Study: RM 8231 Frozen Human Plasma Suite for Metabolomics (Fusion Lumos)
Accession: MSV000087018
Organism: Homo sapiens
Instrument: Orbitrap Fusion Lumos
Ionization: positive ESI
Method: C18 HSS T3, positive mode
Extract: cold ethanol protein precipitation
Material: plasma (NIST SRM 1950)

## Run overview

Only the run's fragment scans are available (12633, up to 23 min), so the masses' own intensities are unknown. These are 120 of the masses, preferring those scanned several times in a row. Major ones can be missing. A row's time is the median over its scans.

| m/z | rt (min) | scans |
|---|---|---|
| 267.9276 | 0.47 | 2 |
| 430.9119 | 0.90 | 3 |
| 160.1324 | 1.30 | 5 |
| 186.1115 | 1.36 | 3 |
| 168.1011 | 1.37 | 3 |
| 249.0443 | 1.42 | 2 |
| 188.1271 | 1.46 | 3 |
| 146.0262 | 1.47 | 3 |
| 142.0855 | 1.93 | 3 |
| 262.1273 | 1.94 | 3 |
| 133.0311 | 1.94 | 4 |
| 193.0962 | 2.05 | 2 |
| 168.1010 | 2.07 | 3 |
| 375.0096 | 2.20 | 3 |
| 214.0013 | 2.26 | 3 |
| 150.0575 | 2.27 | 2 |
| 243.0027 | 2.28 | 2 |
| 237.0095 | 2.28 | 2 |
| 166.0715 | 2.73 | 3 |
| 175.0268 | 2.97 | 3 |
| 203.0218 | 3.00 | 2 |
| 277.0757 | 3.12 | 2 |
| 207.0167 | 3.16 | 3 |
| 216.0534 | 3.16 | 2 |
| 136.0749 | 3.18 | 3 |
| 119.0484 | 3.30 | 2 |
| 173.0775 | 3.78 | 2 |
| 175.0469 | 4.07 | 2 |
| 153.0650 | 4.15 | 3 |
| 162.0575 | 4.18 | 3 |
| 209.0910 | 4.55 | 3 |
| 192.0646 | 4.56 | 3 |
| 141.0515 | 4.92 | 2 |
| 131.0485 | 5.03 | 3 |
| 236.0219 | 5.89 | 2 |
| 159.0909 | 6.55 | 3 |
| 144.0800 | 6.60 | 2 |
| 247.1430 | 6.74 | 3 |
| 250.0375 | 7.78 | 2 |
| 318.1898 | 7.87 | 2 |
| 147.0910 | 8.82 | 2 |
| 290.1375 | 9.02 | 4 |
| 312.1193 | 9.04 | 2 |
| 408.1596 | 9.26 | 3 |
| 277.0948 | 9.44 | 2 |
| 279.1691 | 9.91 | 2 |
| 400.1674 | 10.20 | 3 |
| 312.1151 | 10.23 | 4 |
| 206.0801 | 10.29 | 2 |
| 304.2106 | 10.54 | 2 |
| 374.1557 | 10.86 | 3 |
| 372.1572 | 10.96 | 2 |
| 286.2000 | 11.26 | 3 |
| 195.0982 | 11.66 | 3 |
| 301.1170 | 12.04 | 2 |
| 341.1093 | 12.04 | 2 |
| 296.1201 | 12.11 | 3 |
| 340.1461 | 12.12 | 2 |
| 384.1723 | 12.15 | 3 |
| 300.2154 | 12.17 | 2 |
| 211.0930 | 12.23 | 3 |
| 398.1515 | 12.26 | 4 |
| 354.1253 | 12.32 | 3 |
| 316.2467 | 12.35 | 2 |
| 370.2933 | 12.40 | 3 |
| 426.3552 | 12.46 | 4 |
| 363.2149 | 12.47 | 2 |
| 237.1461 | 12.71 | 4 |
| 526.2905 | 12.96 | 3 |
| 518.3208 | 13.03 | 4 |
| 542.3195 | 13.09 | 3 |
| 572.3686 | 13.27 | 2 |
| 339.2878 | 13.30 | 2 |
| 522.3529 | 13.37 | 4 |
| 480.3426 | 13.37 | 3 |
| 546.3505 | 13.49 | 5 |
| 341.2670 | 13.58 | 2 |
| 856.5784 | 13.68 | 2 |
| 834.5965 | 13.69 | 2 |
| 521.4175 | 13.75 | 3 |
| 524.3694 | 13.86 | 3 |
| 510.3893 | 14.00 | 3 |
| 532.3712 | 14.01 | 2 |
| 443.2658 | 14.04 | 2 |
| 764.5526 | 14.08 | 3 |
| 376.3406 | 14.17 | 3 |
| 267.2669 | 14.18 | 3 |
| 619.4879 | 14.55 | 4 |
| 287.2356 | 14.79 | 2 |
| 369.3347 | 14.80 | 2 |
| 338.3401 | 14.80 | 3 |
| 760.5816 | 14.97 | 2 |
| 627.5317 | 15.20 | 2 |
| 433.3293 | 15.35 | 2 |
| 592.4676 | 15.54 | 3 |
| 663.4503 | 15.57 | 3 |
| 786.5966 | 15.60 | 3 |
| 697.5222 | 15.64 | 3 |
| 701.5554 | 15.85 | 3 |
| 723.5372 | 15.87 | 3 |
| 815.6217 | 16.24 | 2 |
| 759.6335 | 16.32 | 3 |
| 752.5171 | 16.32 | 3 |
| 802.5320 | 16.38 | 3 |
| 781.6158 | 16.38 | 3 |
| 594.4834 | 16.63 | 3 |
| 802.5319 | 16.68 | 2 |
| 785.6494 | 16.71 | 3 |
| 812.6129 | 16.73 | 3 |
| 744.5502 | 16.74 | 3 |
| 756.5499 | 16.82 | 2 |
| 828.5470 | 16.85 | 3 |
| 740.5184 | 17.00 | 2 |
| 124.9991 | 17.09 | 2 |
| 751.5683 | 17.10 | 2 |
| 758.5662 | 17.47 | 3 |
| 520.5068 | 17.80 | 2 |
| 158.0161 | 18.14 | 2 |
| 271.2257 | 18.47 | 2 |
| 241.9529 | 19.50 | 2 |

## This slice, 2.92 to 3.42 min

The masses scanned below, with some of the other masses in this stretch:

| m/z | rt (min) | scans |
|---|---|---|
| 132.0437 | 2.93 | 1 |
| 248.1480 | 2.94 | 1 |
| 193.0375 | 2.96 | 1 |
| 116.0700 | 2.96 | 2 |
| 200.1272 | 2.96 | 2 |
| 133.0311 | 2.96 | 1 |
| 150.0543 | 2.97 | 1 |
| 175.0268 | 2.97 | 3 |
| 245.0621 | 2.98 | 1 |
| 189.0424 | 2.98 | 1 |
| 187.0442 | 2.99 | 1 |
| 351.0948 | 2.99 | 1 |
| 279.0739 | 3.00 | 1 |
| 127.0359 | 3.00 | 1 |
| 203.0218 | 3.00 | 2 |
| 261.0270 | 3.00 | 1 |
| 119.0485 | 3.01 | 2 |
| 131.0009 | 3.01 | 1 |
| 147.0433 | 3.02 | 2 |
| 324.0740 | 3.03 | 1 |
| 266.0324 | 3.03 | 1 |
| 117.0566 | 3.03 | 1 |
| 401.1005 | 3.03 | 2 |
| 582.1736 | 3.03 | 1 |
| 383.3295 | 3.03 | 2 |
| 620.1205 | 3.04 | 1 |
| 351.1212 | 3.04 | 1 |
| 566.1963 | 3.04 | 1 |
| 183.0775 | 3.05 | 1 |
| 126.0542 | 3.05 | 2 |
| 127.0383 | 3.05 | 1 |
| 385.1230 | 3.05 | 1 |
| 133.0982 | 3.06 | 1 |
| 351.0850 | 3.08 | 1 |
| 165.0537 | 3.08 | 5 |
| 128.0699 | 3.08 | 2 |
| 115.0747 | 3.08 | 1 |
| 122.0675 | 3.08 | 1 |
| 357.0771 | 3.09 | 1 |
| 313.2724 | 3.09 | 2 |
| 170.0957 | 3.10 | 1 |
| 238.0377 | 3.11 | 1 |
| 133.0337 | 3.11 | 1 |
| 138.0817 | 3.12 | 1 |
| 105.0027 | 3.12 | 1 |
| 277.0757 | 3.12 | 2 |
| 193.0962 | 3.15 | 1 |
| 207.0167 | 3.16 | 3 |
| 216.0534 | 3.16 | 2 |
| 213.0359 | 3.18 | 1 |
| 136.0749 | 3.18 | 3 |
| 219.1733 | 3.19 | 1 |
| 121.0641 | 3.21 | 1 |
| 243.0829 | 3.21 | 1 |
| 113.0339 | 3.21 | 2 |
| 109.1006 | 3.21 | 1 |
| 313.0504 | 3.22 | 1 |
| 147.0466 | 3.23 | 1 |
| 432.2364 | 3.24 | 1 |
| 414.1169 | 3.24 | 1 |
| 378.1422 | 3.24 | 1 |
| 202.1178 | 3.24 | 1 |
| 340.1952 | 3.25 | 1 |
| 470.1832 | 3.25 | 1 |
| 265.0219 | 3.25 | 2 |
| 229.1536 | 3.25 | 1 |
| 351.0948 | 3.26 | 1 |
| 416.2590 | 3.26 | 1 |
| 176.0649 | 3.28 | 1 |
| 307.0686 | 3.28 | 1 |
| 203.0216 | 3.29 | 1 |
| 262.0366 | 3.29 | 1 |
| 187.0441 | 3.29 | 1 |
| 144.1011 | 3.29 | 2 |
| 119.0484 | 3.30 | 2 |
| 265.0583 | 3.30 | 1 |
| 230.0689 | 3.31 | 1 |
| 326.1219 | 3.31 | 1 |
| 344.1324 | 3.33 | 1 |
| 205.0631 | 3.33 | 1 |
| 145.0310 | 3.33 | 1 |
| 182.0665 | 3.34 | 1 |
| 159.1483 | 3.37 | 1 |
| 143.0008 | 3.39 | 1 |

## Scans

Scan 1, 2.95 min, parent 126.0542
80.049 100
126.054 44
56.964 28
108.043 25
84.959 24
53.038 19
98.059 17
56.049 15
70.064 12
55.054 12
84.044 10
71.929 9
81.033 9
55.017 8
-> Likely formula C6H7NO2 ([M+H]+, ion C6H8NO2+). (p = 0.83).
Peak formulas, by exact mass:
- 53.038 C4H5+ (C2H3NO2 lost)
- 55.017 C3H3O+ (C3H5NO lost)
- 55.054 C4H7+ (C2HNO2 lost)
- 56.049 C3H6N+ (C3H2O2 lost)
- 70.064 C4H8N+ (C2O2 lost)
- 80.049 C5H6N+ (CH2O2 lost)
- 81.033 C5H5O+ (CH3NO lost)
- 84.044 C4H6NO+ (C2H2O lost)
- 98.059 C5H8NO+ (CO lost)
- 108.043 C6H6NO+ (H2O lost)
- 126.054 C6H8NO2+ precursor

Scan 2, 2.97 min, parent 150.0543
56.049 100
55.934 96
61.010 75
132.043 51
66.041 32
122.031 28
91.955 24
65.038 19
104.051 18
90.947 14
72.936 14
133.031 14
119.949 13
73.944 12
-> Ion formula C8H8NO2+; adduct and structure open. Much of the strong signal is not assigned to this ion.

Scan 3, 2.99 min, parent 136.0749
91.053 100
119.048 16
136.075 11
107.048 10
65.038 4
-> Ion formula C8H10NO+; adduct and structure open. Possibly formed in the source. (p = 1.00).
Peak formulas, by exact mass:
- 65.038 C5H5+ (C3H5NO lost)
- 91.053 C7H7+ (CH3NO lost)
- 107.048 C7H7O+ (CH3N lost)
- 119.048 C8H7O+ (NH3 lost)
- 136.075 C8H10NO+ precursor

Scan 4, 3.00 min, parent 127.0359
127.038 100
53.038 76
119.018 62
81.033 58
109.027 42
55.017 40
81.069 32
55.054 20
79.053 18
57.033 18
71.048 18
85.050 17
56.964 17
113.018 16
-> Ion formula C6H7O3+; adduct and structure open. (p = 0.92).
Peak formulas, by exact mass:
- 53.038 C4H5+ (C2H2O3 lost)
- 55.017 C3H3O+ (C3H4O2 lost)
- 55.054 C4H7+ (C2O3 lost)
- 57.033 C3H5O+ (C3H2O2 lost)
- 71.048 C4H7O+ (C2O2 lost)
- 81.033 C5H5O+ (CH2O2 lost)
- 109.027 C6H5O2+ (H2O lost)
- 127.038 C6H7O3+ precursor

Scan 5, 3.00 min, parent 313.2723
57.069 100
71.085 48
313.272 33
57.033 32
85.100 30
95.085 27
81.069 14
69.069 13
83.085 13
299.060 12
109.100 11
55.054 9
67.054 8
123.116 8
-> Lipid MG 16:0 (C19H38O4, [M+H-H2O]+); chains and positions are not fixed. (p = 0.91).
Peak formulas, by exact mass:
- 55.054 C4H7+
- 57.033 C3H5O+
- 57.069 C4H9+
- 67.054 C5H7+
- 69.069 C5H9+
- 71.085 C5H11+
- 81.069 C6H9+
- 83.085 C6H11+
- 85.100 C6H13+
- 95.085 C7H11+
- 109.100 C8H13+
- 123.116 C9H15+
- 313.272 C19H37O3+ precursor

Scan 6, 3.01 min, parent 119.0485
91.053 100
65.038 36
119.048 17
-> Ion formula C8H7O+; adduct and structure open. (p = 1.00).
Peak formulas, by exact mass:
- 65.038 C5H5+ (C3H2O lost)
- 91.053 C7H7+ (CO lost)
- 119.048 C8H7O+ precursor

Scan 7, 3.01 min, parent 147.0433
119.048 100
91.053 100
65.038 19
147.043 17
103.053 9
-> Ion formula C9H7O2+; adduct and structure open. Possibly formed in the source. (p = 1.00).
Peak formulas, by exact mass:
- 65.038 C5H5+ (C4H2O2 lost)
- 91.053 C7H7+ (C2O2 lost)
- 103.053 C8H7+ (CO2 lost)
- 119.048 C8H7O+ (CO lost)
- 147.043 C9H7O2+ precursor

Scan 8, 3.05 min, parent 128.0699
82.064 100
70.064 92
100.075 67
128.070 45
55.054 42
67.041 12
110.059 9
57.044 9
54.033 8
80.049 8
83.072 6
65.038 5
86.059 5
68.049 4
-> Ion formula C6H10NO2+; adduct and structure open. (p = 0.99).
Peak formulas, by exact mass:
- 54.033 C3H4N+ (C3H6O2 lost)
- 55.054 C4H7+ (C2H3NO2 lost)
- 65.038 C5H5+ (CH5NO2 lost)
- 68.049 C4H6N+ (C2H4O2 lost)
- 70.064 C4H8N+ (C2H2O2 lost)
- 80.049 C5H6N+ (CH4O2 lost)
- 82.064 C5H8N+ (CH2O2 lost)
- 86.059 C4H8NO+ (C2H2O lost)
- 100.075 C5H10NO+ (CO lost)
- 110.059 C6H8NO+ (H2O lost)
- 128.070 C6H10NO2+ precursor

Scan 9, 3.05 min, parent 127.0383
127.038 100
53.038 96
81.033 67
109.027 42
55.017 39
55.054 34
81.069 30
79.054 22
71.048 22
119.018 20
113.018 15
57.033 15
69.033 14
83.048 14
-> Ion formula C6H7O3+; adduct and structure open. (p = 0.99).
Peak formulas, by exact mass:
- 53.038 C4H5+ (C2H2O3 lost)
- 55.017 C3H3O+ (C3H4O2 lost)
- 55.054 C4H7+ (C2O3 lost)
- 57.033 C3H5O+ (C3H2O2 lost)
- 69.033 C4H5O+ (C2H2O2 lost)
- 71.048 C4H7O+ (C2O2 lost)
- 81.033 C5H5O+ (CH2O2 lost)
- 83.048 C5H7O+ (CO2 lost)
- 109.027 C6H5O2+ (H2O lost)
- 127.038 C6H7O3+ precursor

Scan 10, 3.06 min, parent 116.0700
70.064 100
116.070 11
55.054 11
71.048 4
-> Likely formula C5H9NO2 ([M+H]+, ion C5H10NO2+). (p = 0.92).
Ranked candidates for C5H9NO2 [M+H]+:
- Proline, O=C(O)C1CCCN1 (48%)
- 4-iminopentanoic acid, CC(=N)CCC(=O)O (6%)
- not listed (46%)
Peak formulas, by exact mass:
- 55.054 C4H7+ (CH3NO2 lost)
- 70.064 C4H8N+ (CH2O2 lost)
- 71.048 C4H7O+ (CH3NO lost)
- 116.070 C5H10NO2+ precursor

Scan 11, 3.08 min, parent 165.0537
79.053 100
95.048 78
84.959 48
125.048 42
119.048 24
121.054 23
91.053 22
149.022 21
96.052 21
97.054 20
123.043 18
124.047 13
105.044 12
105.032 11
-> Ion formula C9H9O3+; adduct and structure open. (p = 0.99).
Peak formulas, by exact mass:
- 79.053 C6H7+ (C3H2O3 lost)
- 91.053 C7H7+ (C2H2O3 lost)
- 95.048 C6H7O+ (C3H2O2 lost)
- 105.032 C7H5O+ (C2H4O2 lost)
- 119.048 C8H7O+ (CH2O2 lost)
- 123.043 C7H7O2+ (C2H2O lost)
- 149.022 C8H5O3+ (CH4 lost)

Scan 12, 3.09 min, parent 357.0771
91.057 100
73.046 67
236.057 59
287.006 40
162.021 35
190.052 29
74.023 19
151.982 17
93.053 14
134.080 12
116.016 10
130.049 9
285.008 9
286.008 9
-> Likely formula C11H20N2O7S2 ([M+H]+, ion C11H21N2O7S2+). (p = 0.97).
Peak formulas, by exact mass:
- 74.023 C2H4NO2+
- 91.057 C4H11S+
- 93.053 C3H9O3+
- 116.016 C4H6NOS+
- 130.049 C5H8NO3+
- 134.080 C5H12NO3+
- 151.982 C3H6NO2S2+
- 162.021 C5H8NO3S+
- 190.052 C7H12NO3S+
- 236.057 C8H14NO5S+
- 285.008 C8H13O7S2+ (C3H8N2 lost)

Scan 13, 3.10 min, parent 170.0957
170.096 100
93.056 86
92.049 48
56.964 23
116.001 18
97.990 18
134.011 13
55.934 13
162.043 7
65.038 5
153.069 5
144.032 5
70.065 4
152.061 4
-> Ion formula C12H12N+; adduct and structure open. (p = 1.00).
Peak formulas, by exact mass:
- 65.038 C5H5+
- 70.065 C4H8N+
- 92.049 C6H6N+ (C6H6 lost)
- 93.056 C6H7N+•
- 153.069 C12H9+ (NH3 lost)
- 170.096 C12H12N+ precursor

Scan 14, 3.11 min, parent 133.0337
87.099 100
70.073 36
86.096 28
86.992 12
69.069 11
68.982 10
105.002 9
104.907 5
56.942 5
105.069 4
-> Reads as magnesium adduct ion (MgC3H9O4+). A better scan would help confirm this. (p = 0.95)

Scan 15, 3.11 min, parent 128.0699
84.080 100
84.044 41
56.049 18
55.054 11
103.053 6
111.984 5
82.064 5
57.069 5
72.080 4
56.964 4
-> Ion formula C6H10NO2+; adduct and structure open. (p = 0.99).
Peak formulas, by exact mass:
- 55.054 C4H7+ (C2H3NO2 lost)
- 56.049 C3H6N+ (C3H4O2 lost)
- 57.069 C4H9+ (C2HNO2 lost)
- 72.080 C4H10N+ (C2O2 lost)
- 82.064 C5H8N+ (CH2O2 lost)
- 84.044 C4H6NO+ (C2H4O lost)
- 84.080 C5H10N+ (CO2 lost)

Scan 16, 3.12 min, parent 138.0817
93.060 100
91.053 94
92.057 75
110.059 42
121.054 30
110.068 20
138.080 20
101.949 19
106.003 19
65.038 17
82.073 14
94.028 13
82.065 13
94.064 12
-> Losses from the precursor: NH3 to 121.054, CH3NO to 93.060.

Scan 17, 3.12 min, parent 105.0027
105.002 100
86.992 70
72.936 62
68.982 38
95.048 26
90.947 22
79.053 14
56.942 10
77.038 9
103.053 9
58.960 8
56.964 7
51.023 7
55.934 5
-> Losses from the precursor: H2O to 86.992, 2 H2O to 68.982, C2H6O to 58.960.

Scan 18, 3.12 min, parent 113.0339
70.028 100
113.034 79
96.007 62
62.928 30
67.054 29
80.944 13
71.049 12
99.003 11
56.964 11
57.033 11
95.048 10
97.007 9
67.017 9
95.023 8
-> [M+H]+ of C4H4N2O2; best candidate, uncertain: Uracil, O=c1cc[nH]c(=O)[nH]1. (p = 0.58).
Ranked candidates for C4H4N2O2 [M+H]+:
- Uracil, O=c1cc[nH]c(=O)[nH]1 (58%)
- not listed (42%)
Peak formulas, by exact mass:
- 57.033 C3H5O+ (CN2O lost)
- 70.028 C3H4NO+ (HNCO lost)
- 95.023 C4H3N2O+ (H2O lost)
- 96.007 C4H2NO2+ (NH3 lost)
- 113.034 C4H5N2O2+ precursor

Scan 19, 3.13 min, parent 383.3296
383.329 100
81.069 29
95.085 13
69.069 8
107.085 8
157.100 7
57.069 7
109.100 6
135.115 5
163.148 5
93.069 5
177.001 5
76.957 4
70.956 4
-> Ion formula C27H43O+; adduct and structure open. (p = 1.00). Likely class: Steroids and steroid derivatives.
Ranked candidates for C27H42O [M+H]+:
- CC(C)CCCC(C)C1CCC2C3CCC4=CC(=O)C=CC4(C)C3CCC12C (15%)
- 3,5-cholestadien-7-one, CC(C)CCCC(C)C1CCC2C3C(=O)C=C4C=CCCC4(C)C3CCC12C (11%)
- not listed (74%)
Peak formulas, by exact mass:
- 57.069 C4H9+
- 69.069 C5H9+
- 81.069 C6H9+
- 93.069 C7H9+
- 95.085 C7H11+
- 107.085 C8H11+
- 109.100 C8H13+
- 135.115 C10H15+
- 157.100 C12H13+
- 383.329 C27H43O+ precursor

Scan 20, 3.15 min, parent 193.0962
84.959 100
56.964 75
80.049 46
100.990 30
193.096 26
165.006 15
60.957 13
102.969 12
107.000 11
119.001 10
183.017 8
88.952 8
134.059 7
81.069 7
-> Best ion formula, uncertain: C10H13N2O2+. Much of the strong signal is not assigned to this ion.

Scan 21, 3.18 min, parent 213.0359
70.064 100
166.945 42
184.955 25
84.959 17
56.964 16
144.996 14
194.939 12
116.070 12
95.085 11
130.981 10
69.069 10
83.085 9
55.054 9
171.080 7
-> Low-mass fragments fit 55.054 C4H7+.

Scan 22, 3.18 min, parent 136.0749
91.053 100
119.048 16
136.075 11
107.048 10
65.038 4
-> Ion formula C8H10NO+; adduct and structure open. Possibly formed in the source. (p = 1.00).
Peak formulas, by exact mass:
- 65.038 C5H5+ (C3H5NO lost)
- 91.053 C7H7+ (CH3NO lost)
- 107.048 C7H7O+ (CH3N lost)
- 119.048 C8H7O+ (NH3 lost)
- 136.075 C8H10NO+ precursor

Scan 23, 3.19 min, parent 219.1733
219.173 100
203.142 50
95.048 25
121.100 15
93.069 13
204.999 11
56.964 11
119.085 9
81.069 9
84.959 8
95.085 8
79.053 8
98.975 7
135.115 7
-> Ion formula C15H23O+; adduct and structure open. (p = 1.00).
Ranked candidates:
- 3,5-Di-tert-butyl-4-hydroxybenzyl alcohol, CC(C)(C)c1cc(CO)cc(C(C)(C)C)c1O as [M+H-H2O]+ (19%)
- Muurolladie-3-One, CC1=CC2C(CC1=O)C(C)=CCC2C(C)C as [M+H]+ (4%)
- not listed (77%)
Peak formulas, by exact mass:
- 79.053 C6H7+
- 81.069 C6H9+
- 93.069 C7H9+
- 95.048 C6H7O+
- 95.085 C7H11+
- 119.085 C9H11+
- 121.100 C9H13+ (C6H10O lost)
- 135.115 C10H15+ (C5H8O lost)
- 203.142 C14H19O+ (CH4 lost)
- 219.173 C15H23O+ precursor

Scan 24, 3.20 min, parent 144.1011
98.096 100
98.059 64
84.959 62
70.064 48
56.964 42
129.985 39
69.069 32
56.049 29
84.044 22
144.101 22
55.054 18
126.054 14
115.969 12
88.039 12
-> Ion formula C7H14NO2+; adduct and structure open. (p = 0.99).
Peak formulas, by exact mass:
- 55.054 C4H7+ (C3H7NO2 lost)
- 56.049 C3H6N+ (C4H8O2 lost)
- 69.069 C5H9+ (C2H5NO2 lost)
- 70.064 C4H8N+ (C3H6O2 lost)
- 84.044 C4H6NO+ (C3H8O lost)
- 88.039 C3H6NO2+ (C4H8 lost)
- 98.059 C5H8NO+ (C2H6O lost)
- 98.096 C6H12N+ (CH2O2 lost)
- 144.101 C7H14NO2+ precursor

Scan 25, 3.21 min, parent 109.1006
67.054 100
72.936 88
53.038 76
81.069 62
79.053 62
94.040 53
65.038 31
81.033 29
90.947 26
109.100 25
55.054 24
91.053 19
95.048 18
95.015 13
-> Ion formula C8H13+; adduct and structure open. (p = 0.99).
Peak formulas, by exact mass:
- 53.038 C4H5+ (C4H8 lost)
- 55.054 C4H7+ (C4H6 lost)
- 65.038 C5H5+ (C3H8 lost)
- 67.054 C5H7+ (C3H6 lost)
- 79.053 C6H7+ (C2H6 lost)
- 81.069 C6H9+ (C2H4 lost)
- 109.100 C8H13+ precursor

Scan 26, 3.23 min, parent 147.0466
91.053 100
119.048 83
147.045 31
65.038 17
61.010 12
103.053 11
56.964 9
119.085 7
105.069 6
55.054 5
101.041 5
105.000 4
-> Best ion formula, uncertain: C6H11O2S+. This spectrum alone may not be enough to confirm it.

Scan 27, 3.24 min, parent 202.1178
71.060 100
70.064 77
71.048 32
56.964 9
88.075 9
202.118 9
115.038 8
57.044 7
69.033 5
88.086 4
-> Ion formula C8H16N3O3+; adduct and structure open. A better scan would help confirm this. (p = 0.98).
Ranked candidates for C8H15N3O3 [M+H]+:
- 2-Oxo-5-(3,3-dimethylguanidine-1-yl)pentanoic acid, CN(C)C(N)=NCCCC(=O)C(=O)O (29%)
- 5-(3,3'-dimethylguanidino)-2-oxopentanoate, CN=C(NC)NCCCC(=O)C(=O)O (27%)
- not listed (44%)
Peak formulas, by exact mass:
- 57.044 C2H5N2+
- 69.033 C4H5O+
- 70.064 C4H8N+
- 71.048 C4H7O+
- 71.060 C3H7N2+
- 88.075 C4H10NO+
- 88.086 C3H10N3+
- 115.038 C5H7O3+ (C3H9N3 lost)
- 202.118 C8H16N3O3+ precursor

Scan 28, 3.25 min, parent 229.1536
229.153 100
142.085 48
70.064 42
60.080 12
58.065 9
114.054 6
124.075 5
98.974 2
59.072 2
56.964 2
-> Ion formula C11H21N2O3+; adduct and structure open. (p = 1.00). Likely class: Carboxylic acids and derivatives.
Peak formulas, by exact mass:
- 58.065 C3H8N+
- 60.080 C3H10N+
- 70.064 C4H8N+
- 114.054 C5H8NO2+
- 124.075 C7H10NO+
- 142.085 C7H12NO2+ (C4H9NO lost)
- 229.153 C11H21N2O3+ precursor

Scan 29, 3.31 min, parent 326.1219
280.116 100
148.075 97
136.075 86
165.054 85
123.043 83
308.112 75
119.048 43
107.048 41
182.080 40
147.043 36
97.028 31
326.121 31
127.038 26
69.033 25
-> Ion formula C15H20NO7+; adduct and structure open. (p = 1.00).
Peak formulas, by exact mass:
- 69.033 C4H5O+
- 97.028 C5H5O2+
- 107.048 C7H7O+
- 119.048 C8H7O+
- 123.043 C7H7O2+
- 127.038 C6H7O3+
- 136.075 C8H10NO+
- 147.043 C9H7O2+
- 148.075 C9H10NO+
- 165.054 C9H9O3+
- 182.080 C9H12NO3+
- 280.116 C14H18NO5+ (CH2O2 lost)
- 326.121 C15H20NO7+ precursor

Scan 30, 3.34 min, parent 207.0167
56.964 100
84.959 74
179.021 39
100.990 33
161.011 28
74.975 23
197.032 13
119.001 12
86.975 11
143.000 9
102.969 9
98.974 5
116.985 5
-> Reads as calcium adduct ion (CaC5H11O6+). (p = 0.72)

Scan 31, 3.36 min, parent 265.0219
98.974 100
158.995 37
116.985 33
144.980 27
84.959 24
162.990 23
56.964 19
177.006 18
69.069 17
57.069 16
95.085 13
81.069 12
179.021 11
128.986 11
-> Losses from the precursor: C3H2O3 to 179.021, C6H12O6 to 84.959. Low-mass fragments fit 57.069 C4H9+.

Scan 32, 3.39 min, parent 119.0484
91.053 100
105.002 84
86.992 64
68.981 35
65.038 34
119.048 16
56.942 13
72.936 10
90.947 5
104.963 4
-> Ion formula C8H7O+; adduct and structure open. Possibly formed in the source. Much of the strong signal is not assigned to this ion.

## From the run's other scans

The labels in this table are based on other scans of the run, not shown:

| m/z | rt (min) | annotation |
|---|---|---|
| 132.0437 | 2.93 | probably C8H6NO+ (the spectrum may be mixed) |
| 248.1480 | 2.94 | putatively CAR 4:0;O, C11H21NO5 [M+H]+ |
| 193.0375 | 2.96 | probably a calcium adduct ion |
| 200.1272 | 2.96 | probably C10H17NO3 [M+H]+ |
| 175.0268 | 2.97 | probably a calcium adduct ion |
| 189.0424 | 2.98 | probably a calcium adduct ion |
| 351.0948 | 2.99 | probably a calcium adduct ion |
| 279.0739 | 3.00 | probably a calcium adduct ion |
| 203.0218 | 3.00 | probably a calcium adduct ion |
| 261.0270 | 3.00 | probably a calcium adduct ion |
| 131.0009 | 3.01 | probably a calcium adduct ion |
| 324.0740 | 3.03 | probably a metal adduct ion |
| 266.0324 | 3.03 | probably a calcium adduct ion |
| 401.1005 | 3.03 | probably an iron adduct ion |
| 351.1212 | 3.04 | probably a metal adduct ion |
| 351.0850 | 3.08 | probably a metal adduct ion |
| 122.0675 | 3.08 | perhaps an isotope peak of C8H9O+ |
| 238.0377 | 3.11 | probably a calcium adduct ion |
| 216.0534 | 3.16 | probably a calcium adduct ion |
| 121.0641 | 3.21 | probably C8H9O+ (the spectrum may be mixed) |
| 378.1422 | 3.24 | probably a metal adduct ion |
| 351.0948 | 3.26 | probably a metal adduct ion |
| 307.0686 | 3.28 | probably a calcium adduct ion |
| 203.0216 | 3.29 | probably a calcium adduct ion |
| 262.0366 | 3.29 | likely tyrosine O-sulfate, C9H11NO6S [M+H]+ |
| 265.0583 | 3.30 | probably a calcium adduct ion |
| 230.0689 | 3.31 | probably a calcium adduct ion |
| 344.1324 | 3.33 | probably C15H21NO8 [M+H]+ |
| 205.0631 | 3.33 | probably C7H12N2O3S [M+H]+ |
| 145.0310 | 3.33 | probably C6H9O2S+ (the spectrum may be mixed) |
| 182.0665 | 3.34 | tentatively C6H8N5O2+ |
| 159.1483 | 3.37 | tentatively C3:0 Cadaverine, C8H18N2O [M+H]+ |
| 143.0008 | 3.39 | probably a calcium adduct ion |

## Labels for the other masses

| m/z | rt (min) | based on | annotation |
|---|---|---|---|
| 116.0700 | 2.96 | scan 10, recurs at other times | probably C5H9NO2 [M+H]+ (perhaps background, or a peak's tail) |
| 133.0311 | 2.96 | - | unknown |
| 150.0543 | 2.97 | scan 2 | probably C8H8NO2+ (the spectrum may be mixed) |
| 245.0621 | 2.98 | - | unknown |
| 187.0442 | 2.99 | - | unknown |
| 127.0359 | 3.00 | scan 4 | C6H7O3+ |
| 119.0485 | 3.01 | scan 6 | C8H7O+ |
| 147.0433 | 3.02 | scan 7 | C9H7O2+ |
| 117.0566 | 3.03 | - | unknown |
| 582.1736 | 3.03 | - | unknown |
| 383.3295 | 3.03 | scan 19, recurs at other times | C27H43O+ (perhaps background, or a peak's tail) |
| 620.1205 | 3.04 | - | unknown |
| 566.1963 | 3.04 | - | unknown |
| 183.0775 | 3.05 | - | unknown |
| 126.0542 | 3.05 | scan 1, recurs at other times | probably C6H7NO2 [M+H]+ (perhaps background, or a peak's tail) |
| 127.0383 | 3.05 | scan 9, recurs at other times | C6H7O3+ (perhaps background, or a peak's tail) |
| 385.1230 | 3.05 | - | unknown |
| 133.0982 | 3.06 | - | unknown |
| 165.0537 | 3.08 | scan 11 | C9H9O3+ |
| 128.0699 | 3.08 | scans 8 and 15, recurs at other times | C6H10NO2+ (perhaps background, or a peak's tail) |
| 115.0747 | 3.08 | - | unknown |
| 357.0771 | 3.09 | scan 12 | probably C11H20N2O7S2 [M+H]+ |
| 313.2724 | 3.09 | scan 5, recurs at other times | MG 16:0, C19H38O4 [M+H-H2O]+ (perhaps background, or a peak's tail) |
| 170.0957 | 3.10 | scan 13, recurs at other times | C12H12N+ (perhaps background, or a peak's tail) |
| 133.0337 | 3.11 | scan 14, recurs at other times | probably a magnesium adduct ion (perhaps background, or a peak's tail) |
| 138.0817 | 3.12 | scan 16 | unknown |
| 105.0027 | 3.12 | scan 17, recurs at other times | unknown (perhaps background, or a peak's tail) |
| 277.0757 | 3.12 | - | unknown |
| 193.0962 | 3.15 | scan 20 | tentatively C10H13N2O2+ (the spectrum may be mixed) |
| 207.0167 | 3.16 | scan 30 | probably a calcium adduct ion |
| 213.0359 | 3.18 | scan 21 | unknown |
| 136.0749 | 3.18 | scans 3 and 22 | C8H10NO+ |
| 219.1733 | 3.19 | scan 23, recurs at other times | C15H23O+ (perhaps background, or a peak's tail) |
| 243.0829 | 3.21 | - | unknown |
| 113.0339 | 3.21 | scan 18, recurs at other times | tentatively Uracil, C4H4N2O2 [M+H]+ (perhaps background, or a peak's tail) |
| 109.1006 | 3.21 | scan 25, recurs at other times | C8H13+ (perhaps background, or a peak's tail) |
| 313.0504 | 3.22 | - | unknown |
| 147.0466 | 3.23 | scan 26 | tentatively C6H11O2S+ |
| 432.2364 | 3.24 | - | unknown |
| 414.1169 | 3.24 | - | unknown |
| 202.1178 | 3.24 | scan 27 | probably C8H16N3O3+ |
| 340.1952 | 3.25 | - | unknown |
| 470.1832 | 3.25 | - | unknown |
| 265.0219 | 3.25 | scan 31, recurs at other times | unknown (perhaps background, or a peak's tail) |
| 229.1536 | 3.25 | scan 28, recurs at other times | C11H21N2O3+ (perhaps background, or a peak's tail) |
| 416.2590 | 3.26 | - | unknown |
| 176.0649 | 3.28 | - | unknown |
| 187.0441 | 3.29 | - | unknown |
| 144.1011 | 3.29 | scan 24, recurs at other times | C7H14NO2+ (perhaps background, or a peak's tail) |
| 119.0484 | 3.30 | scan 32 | probably C8H7O+ (the spectrum may be mixed) |
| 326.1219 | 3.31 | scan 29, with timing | probably [M+H-H2O]+ of the molecule that gives 344.1324 (C15H21NO8) |

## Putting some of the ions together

- At 3.33 min, 2 masses probably come from one molecule, C15H21NO8: 344.1324 [M+H]+ and 326.1219 [M+H-H2O]+.